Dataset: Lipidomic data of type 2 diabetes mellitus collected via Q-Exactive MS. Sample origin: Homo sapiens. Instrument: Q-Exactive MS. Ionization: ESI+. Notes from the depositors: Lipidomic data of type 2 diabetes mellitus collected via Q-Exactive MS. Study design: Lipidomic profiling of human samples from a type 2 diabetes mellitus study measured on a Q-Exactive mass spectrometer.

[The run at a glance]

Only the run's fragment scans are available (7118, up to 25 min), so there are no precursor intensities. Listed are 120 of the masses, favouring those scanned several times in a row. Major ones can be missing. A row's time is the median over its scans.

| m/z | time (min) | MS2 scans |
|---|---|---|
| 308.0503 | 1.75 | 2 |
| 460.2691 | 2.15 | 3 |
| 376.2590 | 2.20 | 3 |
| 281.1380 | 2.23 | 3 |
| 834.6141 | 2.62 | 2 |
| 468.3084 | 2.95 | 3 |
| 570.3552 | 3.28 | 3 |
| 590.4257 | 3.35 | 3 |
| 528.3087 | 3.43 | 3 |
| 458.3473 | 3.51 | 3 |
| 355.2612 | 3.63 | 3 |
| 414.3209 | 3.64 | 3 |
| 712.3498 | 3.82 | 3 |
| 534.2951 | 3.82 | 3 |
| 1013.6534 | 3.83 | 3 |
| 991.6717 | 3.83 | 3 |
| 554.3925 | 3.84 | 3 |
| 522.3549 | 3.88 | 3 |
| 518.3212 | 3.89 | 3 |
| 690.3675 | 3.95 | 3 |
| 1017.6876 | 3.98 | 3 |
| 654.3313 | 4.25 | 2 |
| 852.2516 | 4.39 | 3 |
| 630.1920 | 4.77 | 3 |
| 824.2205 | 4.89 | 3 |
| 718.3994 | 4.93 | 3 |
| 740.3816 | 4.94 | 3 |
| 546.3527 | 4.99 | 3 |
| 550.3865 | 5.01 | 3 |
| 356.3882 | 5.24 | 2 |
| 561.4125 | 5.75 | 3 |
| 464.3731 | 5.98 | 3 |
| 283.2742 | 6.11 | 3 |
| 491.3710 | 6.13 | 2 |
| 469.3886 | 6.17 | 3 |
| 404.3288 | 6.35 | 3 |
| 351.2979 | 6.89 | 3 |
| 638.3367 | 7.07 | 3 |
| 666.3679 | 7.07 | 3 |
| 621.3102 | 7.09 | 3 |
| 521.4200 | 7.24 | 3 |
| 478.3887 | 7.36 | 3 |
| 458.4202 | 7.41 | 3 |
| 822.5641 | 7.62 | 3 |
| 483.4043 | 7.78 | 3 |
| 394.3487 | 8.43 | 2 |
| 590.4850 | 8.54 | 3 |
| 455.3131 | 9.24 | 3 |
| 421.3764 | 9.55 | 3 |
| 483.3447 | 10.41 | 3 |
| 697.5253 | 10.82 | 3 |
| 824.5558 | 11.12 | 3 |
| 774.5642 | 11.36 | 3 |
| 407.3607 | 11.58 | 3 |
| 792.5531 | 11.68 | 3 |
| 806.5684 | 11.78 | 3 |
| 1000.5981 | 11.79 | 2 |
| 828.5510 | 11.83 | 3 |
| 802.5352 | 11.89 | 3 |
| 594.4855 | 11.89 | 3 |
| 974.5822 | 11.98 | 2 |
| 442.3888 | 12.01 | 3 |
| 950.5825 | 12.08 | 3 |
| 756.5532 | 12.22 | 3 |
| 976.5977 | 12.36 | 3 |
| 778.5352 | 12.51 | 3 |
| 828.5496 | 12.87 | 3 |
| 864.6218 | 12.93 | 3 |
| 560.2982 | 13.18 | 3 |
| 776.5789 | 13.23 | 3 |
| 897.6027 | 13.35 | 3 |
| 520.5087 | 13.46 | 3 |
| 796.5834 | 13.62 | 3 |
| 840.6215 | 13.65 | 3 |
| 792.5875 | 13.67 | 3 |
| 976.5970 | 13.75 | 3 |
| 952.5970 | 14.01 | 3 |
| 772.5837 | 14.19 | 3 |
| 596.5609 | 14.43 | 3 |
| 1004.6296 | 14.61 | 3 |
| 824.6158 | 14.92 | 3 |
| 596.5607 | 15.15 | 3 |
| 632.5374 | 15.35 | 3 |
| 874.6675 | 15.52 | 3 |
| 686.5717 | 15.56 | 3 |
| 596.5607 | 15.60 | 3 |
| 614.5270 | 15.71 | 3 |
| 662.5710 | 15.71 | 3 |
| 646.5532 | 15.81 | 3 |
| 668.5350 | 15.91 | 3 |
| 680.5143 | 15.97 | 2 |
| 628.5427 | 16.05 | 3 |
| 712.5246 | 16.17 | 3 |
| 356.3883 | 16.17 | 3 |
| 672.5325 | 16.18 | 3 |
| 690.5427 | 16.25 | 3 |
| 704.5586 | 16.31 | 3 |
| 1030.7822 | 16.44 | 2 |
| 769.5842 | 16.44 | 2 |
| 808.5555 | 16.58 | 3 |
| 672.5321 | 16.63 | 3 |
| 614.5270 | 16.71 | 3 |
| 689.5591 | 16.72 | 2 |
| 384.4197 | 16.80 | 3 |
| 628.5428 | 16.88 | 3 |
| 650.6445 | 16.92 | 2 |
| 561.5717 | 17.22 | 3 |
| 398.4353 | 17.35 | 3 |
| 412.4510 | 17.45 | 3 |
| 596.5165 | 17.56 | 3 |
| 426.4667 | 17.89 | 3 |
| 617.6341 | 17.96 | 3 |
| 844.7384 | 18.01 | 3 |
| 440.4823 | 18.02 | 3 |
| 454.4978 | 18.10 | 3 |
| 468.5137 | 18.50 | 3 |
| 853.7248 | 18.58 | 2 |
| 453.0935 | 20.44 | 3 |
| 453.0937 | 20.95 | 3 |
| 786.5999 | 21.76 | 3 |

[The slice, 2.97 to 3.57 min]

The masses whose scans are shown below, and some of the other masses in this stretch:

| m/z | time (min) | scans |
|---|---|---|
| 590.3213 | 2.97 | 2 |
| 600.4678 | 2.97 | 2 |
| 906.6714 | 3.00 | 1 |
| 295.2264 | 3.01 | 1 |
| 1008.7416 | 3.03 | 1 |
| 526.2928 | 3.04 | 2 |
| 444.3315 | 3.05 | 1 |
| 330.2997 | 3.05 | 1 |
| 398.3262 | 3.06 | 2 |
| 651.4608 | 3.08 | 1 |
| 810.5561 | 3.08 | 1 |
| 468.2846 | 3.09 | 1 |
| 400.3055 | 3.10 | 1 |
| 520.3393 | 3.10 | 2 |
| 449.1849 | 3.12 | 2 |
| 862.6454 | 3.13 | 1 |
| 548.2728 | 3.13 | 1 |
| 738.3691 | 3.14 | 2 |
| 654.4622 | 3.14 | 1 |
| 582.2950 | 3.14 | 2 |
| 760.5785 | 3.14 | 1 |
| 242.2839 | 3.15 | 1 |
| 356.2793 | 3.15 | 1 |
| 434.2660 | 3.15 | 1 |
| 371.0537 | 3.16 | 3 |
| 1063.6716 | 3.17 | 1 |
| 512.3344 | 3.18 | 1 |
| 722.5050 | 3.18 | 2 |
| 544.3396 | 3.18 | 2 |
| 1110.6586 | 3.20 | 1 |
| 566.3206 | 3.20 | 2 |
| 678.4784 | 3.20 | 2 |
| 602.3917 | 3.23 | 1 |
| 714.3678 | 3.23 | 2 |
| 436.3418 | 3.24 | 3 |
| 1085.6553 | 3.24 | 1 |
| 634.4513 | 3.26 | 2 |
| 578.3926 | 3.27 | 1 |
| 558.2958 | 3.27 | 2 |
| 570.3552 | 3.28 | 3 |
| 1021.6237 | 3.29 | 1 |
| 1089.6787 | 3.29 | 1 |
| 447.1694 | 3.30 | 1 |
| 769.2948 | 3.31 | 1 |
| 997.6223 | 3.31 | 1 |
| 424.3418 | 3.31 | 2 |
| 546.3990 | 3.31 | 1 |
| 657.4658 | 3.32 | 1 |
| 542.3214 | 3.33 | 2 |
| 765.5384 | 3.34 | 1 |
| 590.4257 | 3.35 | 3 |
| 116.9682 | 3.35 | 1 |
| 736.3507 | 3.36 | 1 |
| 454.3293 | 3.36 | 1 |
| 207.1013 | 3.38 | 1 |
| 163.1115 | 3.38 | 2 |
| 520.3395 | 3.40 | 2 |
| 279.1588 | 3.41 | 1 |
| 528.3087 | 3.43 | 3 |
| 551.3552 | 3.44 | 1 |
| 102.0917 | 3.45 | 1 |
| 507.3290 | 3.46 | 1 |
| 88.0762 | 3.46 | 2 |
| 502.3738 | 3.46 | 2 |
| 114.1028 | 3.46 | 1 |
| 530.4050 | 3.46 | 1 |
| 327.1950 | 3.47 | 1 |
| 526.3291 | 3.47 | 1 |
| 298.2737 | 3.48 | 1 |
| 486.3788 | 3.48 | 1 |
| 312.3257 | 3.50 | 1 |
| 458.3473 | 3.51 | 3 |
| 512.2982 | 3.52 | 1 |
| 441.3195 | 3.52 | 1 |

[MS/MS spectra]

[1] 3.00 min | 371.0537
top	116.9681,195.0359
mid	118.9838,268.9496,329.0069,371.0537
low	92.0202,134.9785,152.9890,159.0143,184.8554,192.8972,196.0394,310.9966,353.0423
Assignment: Reads as metal adduct ion.

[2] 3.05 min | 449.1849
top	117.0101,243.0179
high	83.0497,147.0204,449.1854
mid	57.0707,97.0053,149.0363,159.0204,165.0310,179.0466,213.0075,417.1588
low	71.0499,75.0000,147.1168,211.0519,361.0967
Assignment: Best ion formula, uncertain: C20H35O7P2+.
Peaks:
  57.0707 C4H9+
  83.0497 C5H7O+
  97.0053 CH6O3P+
  147.0204 C5H8O3P+
  147.1168 C11H15+
  149.0363 C5H10O3P+
  159.0204 C6H8O3P+
  165.0310 C5H10O4P+
  179.0466 C6H12O4P+
  213.0075 C5H11O5P2+
  243.0179 C6H13O6P2+
  361.0967 C15H23O6P2+
  417.1588 C19H31O6P2+
  449.1854 precursor

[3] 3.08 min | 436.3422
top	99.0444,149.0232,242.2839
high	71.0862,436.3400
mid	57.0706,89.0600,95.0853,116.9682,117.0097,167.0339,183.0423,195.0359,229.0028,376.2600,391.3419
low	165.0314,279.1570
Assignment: Ion C26H46NO4+, likely [M+NH4]+ of C26H42O4; structure open. Likely class: Benzene and substituted derivatives. This scan alone may not settle the call.
Candidates for C26H42O4 [M+NH4]+, with the chance of each:
  Dinonyl phthalate, CCCCCCCCCOC(=O)c1ccccc1C(=O)OCCCCCCCCC: 0.09
  Octyl decyl phthalate, CCCCCCCCCCOC(=O)c1ccccc1C(=O)OCCCCCCCC: 0.04
  1-O-heptyl 2-O-undecyl benzene-1,2-dicarboxylate, CCCCCCCCCCCOC(=O)c1ccccc1C(=O)OCCCCCCC: 0.03
  bis(2-ethylheptyl) benzene-1,2-dicarboxylate, CCCCCC(CC)COC(=O)c1ccccc1C(=O)OCC(CC)CCCCC: 0.03
  other: 0.81
Peaks:
  57.0706 C4H9+
  71.0862 C5H11+
  95.0853 C7H11+
  99.0444 C5H7O2+
  149.0232 C8H5O3+
  167.0339 C8H7O4+
  436.3400 precursor

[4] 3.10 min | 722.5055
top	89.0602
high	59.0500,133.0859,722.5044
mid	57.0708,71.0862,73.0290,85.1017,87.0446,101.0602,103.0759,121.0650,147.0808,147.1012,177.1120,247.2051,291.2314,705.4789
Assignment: [M+NH4]+ of C37H68O12; a weak lead is CCCCCCCCCc1ccc(OCCOCCOCCOCCOCCOCCOCCOCCOCCOCCOCCO)cc1 or something close to it. Likely class: Phenol ethers.
Candidates for C37H68O12 [M+NH4]+, with the chance of each:
  CCCCCCCCCc1ccc(OCCOCCOCCOCCOCCOCCOCCOCCOCCOCCOCCO)cc1: 0.37
  CCCCCCC(C)(C)c1ccc(OCCOCCOCCOCCOCCOCCOCCOCCOCCOCCOCCO)cc1: 0.11
  CCC(C)CCC(CC)c1ccc(OCCOCCOCCOCCOCCOCCOCCOCCOCCOCCOCCO)cc1: 0.06
  other: 0.46
Peaks:
  57.0708 C4H9+
  59.0500 C3H7O+
  71.0862 C5H11+
  73.0290 C3H5O2+
  85.1017 C6H13+
  87.0446 C4H7O2+
  89.0602 C4H9O2+
  101.0602 C5H9O2+
  103.0759 C5H11O2+
  121.0650 C8H9O+
  133.0859 C6H13O3+
  147.0808 C10H11O+
  147.1012 C7H15O3+
  177.1120 C8H17O4+
  705.4789 C37H69O12+
  722.5044 precursor

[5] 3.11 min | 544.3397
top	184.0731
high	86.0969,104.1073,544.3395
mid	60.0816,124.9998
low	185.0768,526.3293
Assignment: Level 3: LPC 20:4 | C28H50NO7P | [M+H]+. The chain is known only by its carbons and double bonds.
Peaks:
  60.0816 C3H10N+
  86.0969 C5H12N+
  104.1073 C5H14NO+
  124.9998 C2H6O4P+
  184.0731 C5H15NO4P+
  544.3395 precursor

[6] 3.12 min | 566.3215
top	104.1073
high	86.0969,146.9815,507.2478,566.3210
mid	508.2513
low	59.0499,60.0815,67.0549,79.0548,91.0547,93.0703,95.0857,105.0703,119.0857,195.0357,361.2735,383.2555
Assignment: Elutes with scan 5, and the two masses fit one molecule, C28H50NO7P, as [M+H]+ there and [M+Na]+ here. A weak lead: LPC 20:4, C28H50NO7P, [M+Na]+.
Peaks:
  86.0969 C5H12N+
  104.1073 C5H14NO+
  146.9815 C2H5NaO4P+
  566.3210 precursor

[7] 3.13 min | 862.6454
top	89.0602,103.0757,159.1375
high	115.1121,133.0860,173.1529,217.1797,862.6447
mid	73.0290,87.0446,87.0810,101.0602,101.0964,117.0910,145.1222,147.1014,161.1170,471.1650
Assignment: Low-mass fragments fit 133.0860 C6H13O3+, 117.0910 C6H13O2+, 115.1121 C7H15O+, 103.0757 C5H11O2+, 101.0964 C6H13O+, 101.0602 C5H9O2+, 89.0602 C4H9O2+, 87.0810 C5H11O+, 87.0446 C4H7O2+, 73.0290 C3H5O2+.

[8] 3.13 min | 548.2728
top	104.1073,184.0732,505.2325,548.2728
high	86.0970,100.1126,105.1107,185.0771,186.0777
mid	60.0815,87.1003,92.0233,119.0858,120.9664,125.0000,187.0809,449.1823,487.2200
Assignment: Low-mass fragments fit 119.0858 C9H11+, 104.1073 C5H14NO+, 100.1126 C6H14N+, 86.0970 C5H12N+.

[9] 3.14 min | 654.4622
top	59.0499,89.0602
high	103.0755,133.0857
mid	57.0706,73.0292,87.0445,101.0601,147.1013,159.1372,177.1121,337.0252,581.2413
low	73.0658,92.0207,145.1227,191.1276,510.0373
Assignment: Low-mass fragments fit 103.0755 C5H11O2+, 101.0601 C5H9O2+, 89.0602 C4H9O2+, 87.0445 C4H7O2+.

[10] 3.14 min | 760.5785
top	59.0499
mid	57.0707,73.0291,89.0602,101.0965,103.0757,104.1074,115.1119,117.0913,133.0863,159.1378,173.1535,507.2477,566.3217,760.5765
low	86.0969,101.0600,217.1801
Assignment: Best ion formula, uncertain: C38H82NO13+. This spectrum alone may not be enough to confirm it.
Peaks:
  57.0707 C4H9+
  59.0499 C3H7O+
  73.0291 C3H5O2+
  89.0602 C4H9O2+
  101.0600 C5H9O2+
  101.0965 C6H13O+
  103.0757 C5H11O2+
  115.1119 C7H15O+
  117.0913 C6H13O2+
  133.0863 C6H13O3+
  159.1378 C9H19O2+
  173.1535 C10H21O2+
  217.1801 C12H25O3+
  760.5765 precursor

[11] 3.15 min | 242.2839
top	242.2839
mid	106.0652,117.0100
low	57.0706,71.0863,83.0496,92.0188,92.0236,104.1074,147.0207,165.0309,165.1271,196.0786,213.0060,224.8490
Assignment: No confident match or formula.

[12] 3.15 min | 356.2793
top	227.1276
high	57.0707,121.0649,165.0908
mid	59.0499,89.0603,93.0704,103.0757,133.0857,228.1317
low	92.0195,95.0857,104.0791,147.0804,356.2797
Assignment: [M+NH4]+ of C20H34O4, probably CC(C)(C)CC(C)(C)c1ccc(OCCOCCOCCO)cc1. Likely class: Benzene and substituted derivatives.
Candidates for C20H34O4 [M+NH4]+, with the chance of each:
  CC(C)(C)CC(C)(C)c1ccc(OCCOCCOCCO)cc1: 0.72
  other: 0.28
Peaks:
  57.0707 C4H9+ (*C(C)(C)C)
  59.0499 C3H7O+
  93.0704 C7H9+
  103.0757 C5H11O2+
  121.0649 C8H9O+
  165.0908 C10H13O2+
  227.1276 C12H19O4+ (*c1ccc(OCCOCCOCCO)cc1)
  356.2797 precursor

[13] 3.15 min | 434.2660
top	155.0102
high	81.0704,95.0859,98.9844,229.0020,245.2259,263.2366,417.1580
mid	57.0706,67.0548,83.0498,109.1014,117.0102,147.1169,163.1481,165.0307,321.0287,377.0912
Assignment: Best ion formula, uncertain: C21H41NO6P+.
Candidates for C21H37O6P [M+NH4]+, with the chance of each:
  CPA(18:2(9Z,12Z)/0:0), CCCCCC=CCC=CCCCCCCCC(=O)OCC1COP(=O)(O)O1: 0.44
  other: 0.56
Peaks:
  57.0706 C4H9+
  67.0548 C5H7+
  81.0704 C6H9+
  83.0498 C5H7O+
  95.0859 C7H11+
  98.9844 H4O4P+
  109.1014 C8H13+
  147.1169 C11H15+
  155.0102 C3H8O5P+
  163.1481 C12H19+
  165.0307 C5H10O4P+

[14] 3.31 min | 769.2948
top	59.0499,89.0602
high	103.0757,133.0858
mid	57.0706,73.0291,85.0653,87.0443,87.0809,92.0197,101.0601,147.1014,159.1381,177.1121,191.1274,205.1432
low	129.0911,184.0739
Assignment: Low-mass fragments fit 159.1381 C9H19O2+, 133.0858 C6H13O3+, 103.0757 C5H11O2+, 101.0601 C5H9O2+, 89.0602 C4H9O2+, 87.0809 C5H11O+, 87.0443 C4H7O2+, 85.0653 C5H9O+, 73.0291 C3H5O2+.

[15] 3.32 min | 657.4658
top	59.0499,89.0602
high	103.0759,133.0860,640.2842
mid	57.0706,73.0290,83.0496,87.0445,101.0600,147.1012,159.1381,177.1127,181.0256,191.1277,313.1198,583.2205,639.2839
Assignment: Low-mass fragments fit 159.1381 C9H19O2+, 133.0860 C6H13O3+, 103.0759 C5H11O2+, 101.0600 C5H9O2+, 89.0602 C4H9O2+, 87.0445 C4H7O2+, 83.0496 C5H7O+, 73.0290 C3H5O2+.

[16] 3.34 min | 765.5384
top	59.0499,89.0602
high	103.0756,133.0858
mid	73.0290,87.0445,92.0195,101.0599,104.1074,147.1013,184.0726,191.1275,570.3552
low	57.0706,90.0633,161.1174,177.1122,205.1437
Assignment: Low-mass fragments fit 133.0858 C6H13O3+, 104.1074 C5H14NO+, 103.0756 C5H11O2+, 101.0599 C5H9O2+, 89.0602 C4H9O2+, 87.0445 C4H7O2+, 73.0290 C3H5O2+.

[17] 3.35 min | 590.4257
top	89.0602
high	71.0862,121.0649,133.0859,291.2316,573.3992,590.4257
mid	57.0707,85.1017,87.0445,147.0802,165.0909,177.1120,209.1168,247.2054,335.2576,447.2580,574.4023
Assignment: [M+NH4]+ of C31H56O9; a weak lead is CCCCCCCCCc1ccc(OCCOCCOCCOCCOCCOCCOCCOCCO)cc1 or something close to it.
Candidates for C31H56O9 [M+NH4]+, with the chance of each:
  CCCCCCCCCc1ccc(OCCOCCOCCOCCOCCOCCOCCOCCO)cc1: 0.42
  CCCCCCC(C)(C)c1ccc(OCCOCCOCCOCCOCCOCCOCCOCCO)cc1: 0.07
  CCC(C)CCC(CC)c1ccc(OCCOCCOCCOCCOCCOCCOCCOCCO)cc1: 0.03
  other: 0.48
Peaks:
  57.0707 C4H9+
  71.0862 C5H11+
  85.1017 C6H13+
  87.0445 C4H7O2+
  121.0649 C8H9O+
  147.0802 C10H11O+
  165.0909 C10H13O2+
  209.1168 C12H17O3+
  247.2054 C17H27O+
  590.4257 precursor

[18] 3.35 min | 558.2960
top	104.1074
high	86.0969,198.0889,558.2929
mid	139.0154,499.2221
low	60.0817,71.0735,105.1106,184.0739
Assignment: A weak lead: LPC 18:2, C26H50NO7P, [M+K]+. Another ion of the same compound would help confirm this.
Peaks:
  60.0817 C3H10N+
  86.0969 C5H12N+
  104.1074 C5H14NO+
  499.2221 C23H41KO7P+
  558.2929 precursor

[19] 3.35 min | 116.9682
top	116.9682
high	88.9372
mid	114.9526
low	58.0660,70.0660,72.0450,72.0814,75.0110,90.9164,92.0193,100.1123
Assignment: Reads as inorganic or metal-containing ion.

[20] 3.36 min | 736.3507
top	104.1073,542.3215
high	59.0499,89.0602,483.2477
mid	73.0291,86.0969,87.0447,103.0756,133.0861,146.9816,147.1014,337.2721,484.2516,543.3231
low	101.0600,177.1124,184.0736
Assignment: Low-mass fragments fit 133.0861 C6H13O3+, 104.1073 C5H14NO+, 103.0756 C5H11O2+, 89.0602 C4H9O2+, 87.0447 C4H7O2+, 86.0969 C5H12N+, 73.0291 C3H5O2+.

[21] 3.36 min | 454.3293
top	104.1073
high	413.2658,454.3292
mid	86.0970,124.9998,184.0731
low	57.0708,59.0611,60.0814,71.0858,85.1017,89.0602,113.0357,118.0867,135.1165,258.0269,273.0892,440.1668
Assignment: Probably LPC O-14:0, C22H48NO6P, as [M+H]+.
Peaks:
  86.0970 C5H12N+
  104.1073 C5H14NO+
  124.9998 C2H6O4P+
  184.0731 C5H15NO4P+
  454.3292 precursor

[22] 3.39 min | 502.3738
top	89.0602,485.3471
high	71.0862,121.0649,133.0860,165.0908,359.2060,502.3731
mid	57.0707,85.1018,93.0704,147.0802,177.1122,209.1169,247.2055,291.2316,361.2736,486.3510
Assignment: Ion C27H52NO7+, likely [M+NH4]+ of C27H48O7; structure open. Likely class: Benzene and substituted derivatives.
Candidates for C27H48O7 [M+NH4]+, with the chance of each:
  CCCCCCC(C)(C)c1ccc(OCCOCCOCCOCCOCCOCCO)cc1: 0.21
  CCCCCCCCCc1ccc(OCCOCCOCCOCCOCCOCCO)cc1: 0.14
  other: 0.65
Peaks:
  57.0707 C4H9+
  71.0862 C5H11+
  85.1018 C6H13+
  93.0704 C7H9+
  121.0649 C8H9O+
  147.0802 C10H11O+
  165.0908 C10H13O2+
  209.1169 C12H17O3+
  247.2055 C17H27O+
  485.3471 C27H49O7+
  502.3731 precursor

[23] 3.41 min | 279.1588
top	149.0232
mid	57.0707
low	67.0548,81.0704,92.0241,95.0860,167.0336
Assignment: [M+H]+ of C16H22O4; a weak lead is Dibutyl phthalate, CCCCOC(=O)c1ccccc1C(=O)OCCCC or something close to it. Likely class: Benzene and substituted derivatives.
Peaks:
  57.0707 C4H9+
  81.0704 C6H9+
  149.0232 C8H5O3+

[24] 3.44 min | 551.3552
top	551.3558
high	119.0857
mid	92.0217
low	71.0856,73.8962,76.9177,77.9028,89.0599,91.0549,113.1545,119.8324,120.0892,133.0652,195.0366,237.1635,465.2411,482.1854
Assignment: Best ion formula, uncertain: C29H52NaO8+. Another ion of the same compound would help confirm this.
Peaks:
  91.0549 C7H7+
  119.0857 C9H11+
  133.0652 C9H9O+
  237.1635 C18H21+
  551.3558 precursor

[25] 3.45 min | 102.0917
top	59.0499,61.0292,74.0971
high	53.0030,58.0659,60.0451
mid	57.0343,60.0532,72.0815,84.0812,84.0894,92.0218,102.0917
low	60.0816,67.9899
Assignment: Best ion formula, uncertain: C5H12NO+.
Peaks:
  57.0343 C3H5O+
  58.0659 C3H8N+
  59.0499 C3H7O+
  60.0451 C2H6NO+
  72.0815 C4H10N+
  74.0971 C4H12N+
  84.0812 C5H10N+
  102.0917 precursor

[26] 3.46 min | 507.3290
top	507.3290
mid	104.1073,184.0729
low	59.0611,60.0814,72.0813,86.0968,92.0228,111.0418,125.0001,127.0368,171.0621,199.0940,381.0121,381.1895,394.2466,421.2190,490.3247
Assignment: Comes out with scan 22, and together they fit one molecule, C27H48O7, as [M+NH4]+ there and [M+Na]+ here. Going by this scan only: Low-mass fragments fit 104.1073 C5H14NO+, 86.0968 C5H12N+, 72.0813 C4H10N+, 60.0814 C3H10N+.

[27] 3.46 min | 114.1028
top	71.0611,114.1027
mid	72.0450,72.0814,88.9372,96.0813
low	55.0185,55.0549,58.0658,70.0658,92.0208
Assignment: Ion C5H12N3+, likely [M+H]+ of C5H11N3; structure open.
Peaks:
  70.0658 C4H8N+
  71.0611 C3H7N2+
  72.0814 C4H10N+
  114.1027 precursor

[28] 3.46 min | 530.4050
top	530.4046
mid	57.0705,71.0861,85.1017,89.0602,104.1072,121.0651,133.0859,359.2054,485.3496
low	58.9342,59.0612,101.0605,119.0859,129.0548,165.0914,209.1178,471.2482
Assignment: Best ion formula, uncertain: C29H56NO7+. This spectrum alone may not be enough to confirm it.
Peaks:
  57.0705 C4H9+
  71.0861 C5H11+
  85.1017 C6H13+
  101.0605 C5H9O2+
  119.0859 C9H11+
  121.0651 C8H9O+
  129.0548 C6H9O3+
  165.0914 C10H13O2+
  209.1178 C12H17O3+
  485.3496 C27H49O7+
  530.4046 precursor

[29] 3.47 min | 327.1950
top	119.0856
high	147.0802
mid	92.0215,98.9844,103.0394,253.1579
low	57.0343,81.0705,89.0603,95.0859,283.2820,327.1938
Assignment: Best ion formula, uncertain: C21H27O3+.
Peaks:
  103.0394 C4H7O3+
  119.0856 C9H11+
  147.0802 C10H11O+
  327.1938 precursor

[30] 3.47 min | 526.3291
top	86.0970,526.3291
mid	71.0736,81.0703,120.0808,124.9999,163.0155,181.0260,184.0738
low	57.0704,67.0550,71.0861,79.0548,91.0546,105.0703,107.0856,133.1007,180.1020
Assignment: Candidate ion formulas, none certain: C28H49NO6P+, score 0.58. Top candidate: [M+H]+ of C28H48NO6P. If C28H49NO6P+: assigned ions: 184.0738 C5H15NO4P+, 181.0260 C5H10O5P+, 180.1020 C10H14NO2+, 163.0155 C5H8O4P+, 133.1007 C10H13+, 124.9999 C2H6O4P+, 120.0808 C8H10N+, 107.0856 C8H11+, 91.0546 C7H7+, 86.0970 C5H12N+, 81.0703 C6H9+, 71.0861 C5H11+, 67.0550 C5H7+, 57.0704 C4H9+.

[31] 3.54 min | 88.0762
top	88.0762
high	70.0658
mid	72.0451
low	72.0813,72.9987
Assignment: Neutral losses: H2O to 70.0658. Low-mass fragments fit 72.0813 C4H10N+, 72.0451 C3H6NO+, 70.0658 C4H8N+.

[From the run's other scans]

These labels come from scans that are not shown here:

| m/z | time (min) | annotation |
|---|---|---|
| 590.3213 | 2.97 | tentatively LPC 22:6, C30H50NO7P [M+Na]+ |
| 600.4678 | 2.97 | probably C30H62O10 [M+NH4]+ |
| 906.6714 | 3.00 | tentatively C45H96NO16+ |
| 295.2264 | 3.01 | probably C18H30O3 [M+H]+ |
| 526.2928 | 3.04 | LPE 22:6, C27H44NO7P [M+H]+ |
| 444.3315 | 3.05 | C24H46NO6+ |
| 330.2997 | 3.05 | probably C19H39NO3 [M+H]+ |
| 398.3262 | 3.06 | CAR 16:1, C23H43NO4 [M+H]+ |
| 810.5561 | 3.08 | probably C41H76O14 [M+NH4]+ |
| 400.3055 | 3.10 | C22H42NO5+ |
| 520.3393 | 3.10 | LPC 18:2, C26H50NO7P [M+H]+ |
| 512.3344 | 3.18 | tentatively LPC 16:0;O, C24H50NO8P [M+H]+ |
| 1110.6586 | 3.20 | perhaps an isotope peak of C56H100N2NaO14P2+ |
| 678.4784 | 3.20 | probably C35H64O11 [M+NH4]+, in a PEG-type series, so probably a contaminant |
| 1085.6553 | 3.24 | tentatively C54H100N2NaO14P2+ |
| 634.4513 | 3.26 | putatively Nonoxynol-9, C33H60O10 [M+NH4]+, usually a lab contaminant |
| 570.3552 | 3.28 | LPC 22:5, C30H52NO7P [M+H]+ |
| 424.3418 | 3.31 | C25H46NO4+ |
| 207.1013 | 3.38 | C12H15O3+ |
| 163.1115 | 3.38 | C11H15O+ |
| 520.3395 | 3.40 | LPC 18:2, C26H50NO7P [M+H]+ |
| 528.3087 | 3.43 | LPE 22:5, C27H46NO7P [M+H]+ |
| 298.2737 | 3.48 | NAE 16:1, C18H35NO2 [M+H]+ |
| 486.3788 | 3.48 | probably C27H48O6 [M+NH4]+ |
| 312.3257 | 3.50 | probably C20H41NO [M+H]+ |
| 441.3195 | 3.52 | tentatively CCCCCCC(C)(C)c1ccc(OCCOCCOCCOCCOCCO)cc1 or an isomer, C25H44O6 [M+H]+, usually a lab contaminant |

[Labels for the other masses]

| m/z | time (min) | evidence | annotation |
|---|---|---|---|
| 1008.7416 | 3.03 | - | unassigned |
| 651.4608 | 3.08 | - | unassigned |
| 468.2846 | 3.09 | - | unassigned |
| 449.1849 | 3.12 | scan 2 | tentatively C20H35O7P2+ |
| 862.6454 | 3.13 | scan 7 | unassigned |
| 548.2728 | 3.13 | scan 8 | unassigned |
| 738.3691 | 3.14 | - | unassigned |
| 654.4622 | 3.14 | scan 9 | unassigned |
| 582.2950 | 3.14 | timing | probably [M+K]+ of the molecule that gives 544.3396 (LPC 20:4) |
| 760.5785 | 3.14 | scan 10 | tentatively C38H82NO13+, in a PEG-type series, so probably a contaminant |
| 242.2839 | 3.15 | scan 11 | unassigned |
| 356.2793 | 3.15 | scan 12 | likely CC(C)(C)CC(C)(C)c1ccc(OCCOCCOCCO)cc1, C20H34O4 [M+NH4]+, usually a lab contaminant |
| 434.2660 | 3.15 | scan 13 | tentatively C21H41NO6P+ |
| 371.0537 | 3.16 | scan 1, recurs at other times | probably a metal adduct ion (perhaps background, or a peak's tail) |
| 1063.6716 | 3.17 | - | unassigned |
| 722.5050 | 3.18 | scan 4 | tentatively CCCCCCCCCc1ccc(OCCOCCOCCOCCOCCOCCOCCOCCOCCOCCOCCO)cc1 or an isomer, C37H68O12 [M+NH4]+, usually a lab contaminant |
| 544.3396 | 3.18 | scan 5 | LPC 20:4, C28H50NO7P [M+H]+ |
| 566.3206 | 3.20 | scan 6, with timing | probably [M+Na]+ of the molecule that gives 544.3396 (LPC 20:4) |
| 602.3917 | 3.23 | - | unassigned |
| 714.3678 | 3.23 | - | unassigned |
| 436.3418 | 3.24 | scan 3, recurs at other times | probably C26H42O4 [M+NH4]+ (perhaps background, or a peak's tail) |
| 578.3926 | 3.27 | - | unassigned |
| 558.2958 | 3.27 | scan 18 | tentatively LPC 18:2, C26H50NO7P [M+K]+ |
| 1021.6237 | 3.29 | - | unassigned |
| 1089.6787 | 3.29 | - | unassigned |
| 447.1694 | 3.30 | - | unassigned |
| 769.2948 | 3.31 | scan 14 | unassigned |
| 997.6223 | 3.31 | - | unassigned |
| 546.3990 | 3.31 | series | probably an ethoxylated polymer, in a series with steps of C2H4O |
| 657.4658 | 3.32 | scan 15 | unassigned |
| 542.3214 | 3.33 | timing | probably [M+Na]+ of the molecule that gives 520.3395 (LPC 18:2) |
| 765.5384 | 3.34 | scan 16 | unassigned |
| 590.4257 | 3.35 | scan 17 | tentatively CCCCCCCCCc1ccc(OCCOCCOCCOCCOCCOCCOCCOCCO)cc1 or an isomer, C31H56O9 [M+NH4]+, usually a lab contaminant |
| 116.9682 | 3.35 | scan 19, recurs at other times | probably an inorganic or metal-containing ion (perhaps background, or a peak's tail) |
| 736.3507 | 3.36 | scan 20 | unassigned |
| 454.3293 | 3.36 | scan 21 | likely LPC O-14:0, C22H48NO6P [M+H]+ |
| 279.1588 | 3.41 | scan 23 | tentatively Dibutyl phthalate or an isomer, C16H22O4 [M+H]+, usually a lab contaminant |
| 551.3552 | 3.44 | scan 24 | tentatively C29H52NaO8+ |
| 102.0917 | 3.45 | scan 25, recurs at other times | tentatively C5H12NO+ (perhaps background, or a peak's tail) |
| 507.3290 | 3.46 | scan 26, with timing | probably [M+Na]+ of the molecule that gives 502.3738 (C27H48O7), in a PEG-type series, so probably a contaminant |
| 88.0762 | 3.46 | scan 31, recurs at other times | unassigned (perhaps background, or a peak's tail) |
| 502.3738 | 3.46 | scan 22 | probably C27H48O7 [M+NH4]+, in a PEG-type series, so probably a contaminant |
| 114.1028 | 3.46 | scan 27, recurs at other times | probably C5H11N3 [M+H]+ (perhaps background, or a peak's tail) |
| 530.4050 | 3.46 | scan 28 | tentatively C29H56NO7+ |
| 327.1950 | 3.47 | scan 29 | tentatively C21H27O3+ |
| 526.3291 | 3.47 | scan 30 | unassigned |
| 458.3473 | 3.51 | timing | probably [M+NH4]+ of the molecule that gives 441.3195 (tentatively CCCCCCC(C)(C)c1ccc(OCCOCCOCCOCCOCCO)cc1 or an isomer), usually a lab contaminant |
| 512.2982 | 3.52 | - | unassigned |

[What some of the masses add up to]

- At 3.18 min, 3 masses probably come from one molecule, LPC 20:4 (C28H50NO7P): 544.3396 [M+H]+, 566.3206 [M+Na]+ and 582.2950 [M+K]+.
- At 3.40 min, 2 masses probably come from one molecule, LPC 18:2 (C26H50NO7P): 520.3395 [M+H]+ and 542.3214 [M+Na]+.
- At 3.46 min, 2 masses probably come from one molecule, C27H48O7, in a PEG-type series, so probably a contaminant: 502.3738 [M+NH4]+ and 507.3290 [M+Na]+.
- At 3.52 min, 2 masses probably come from one molecule, tentatively CCCCCCC(C)(C)c1ccc(OCCOCCOCCOCCOCCO)cc1 or an isomer (C25H44O6), usually a lab contaminant: 441.3195 [M+H]+ and 458.3473 [M+NH4]+.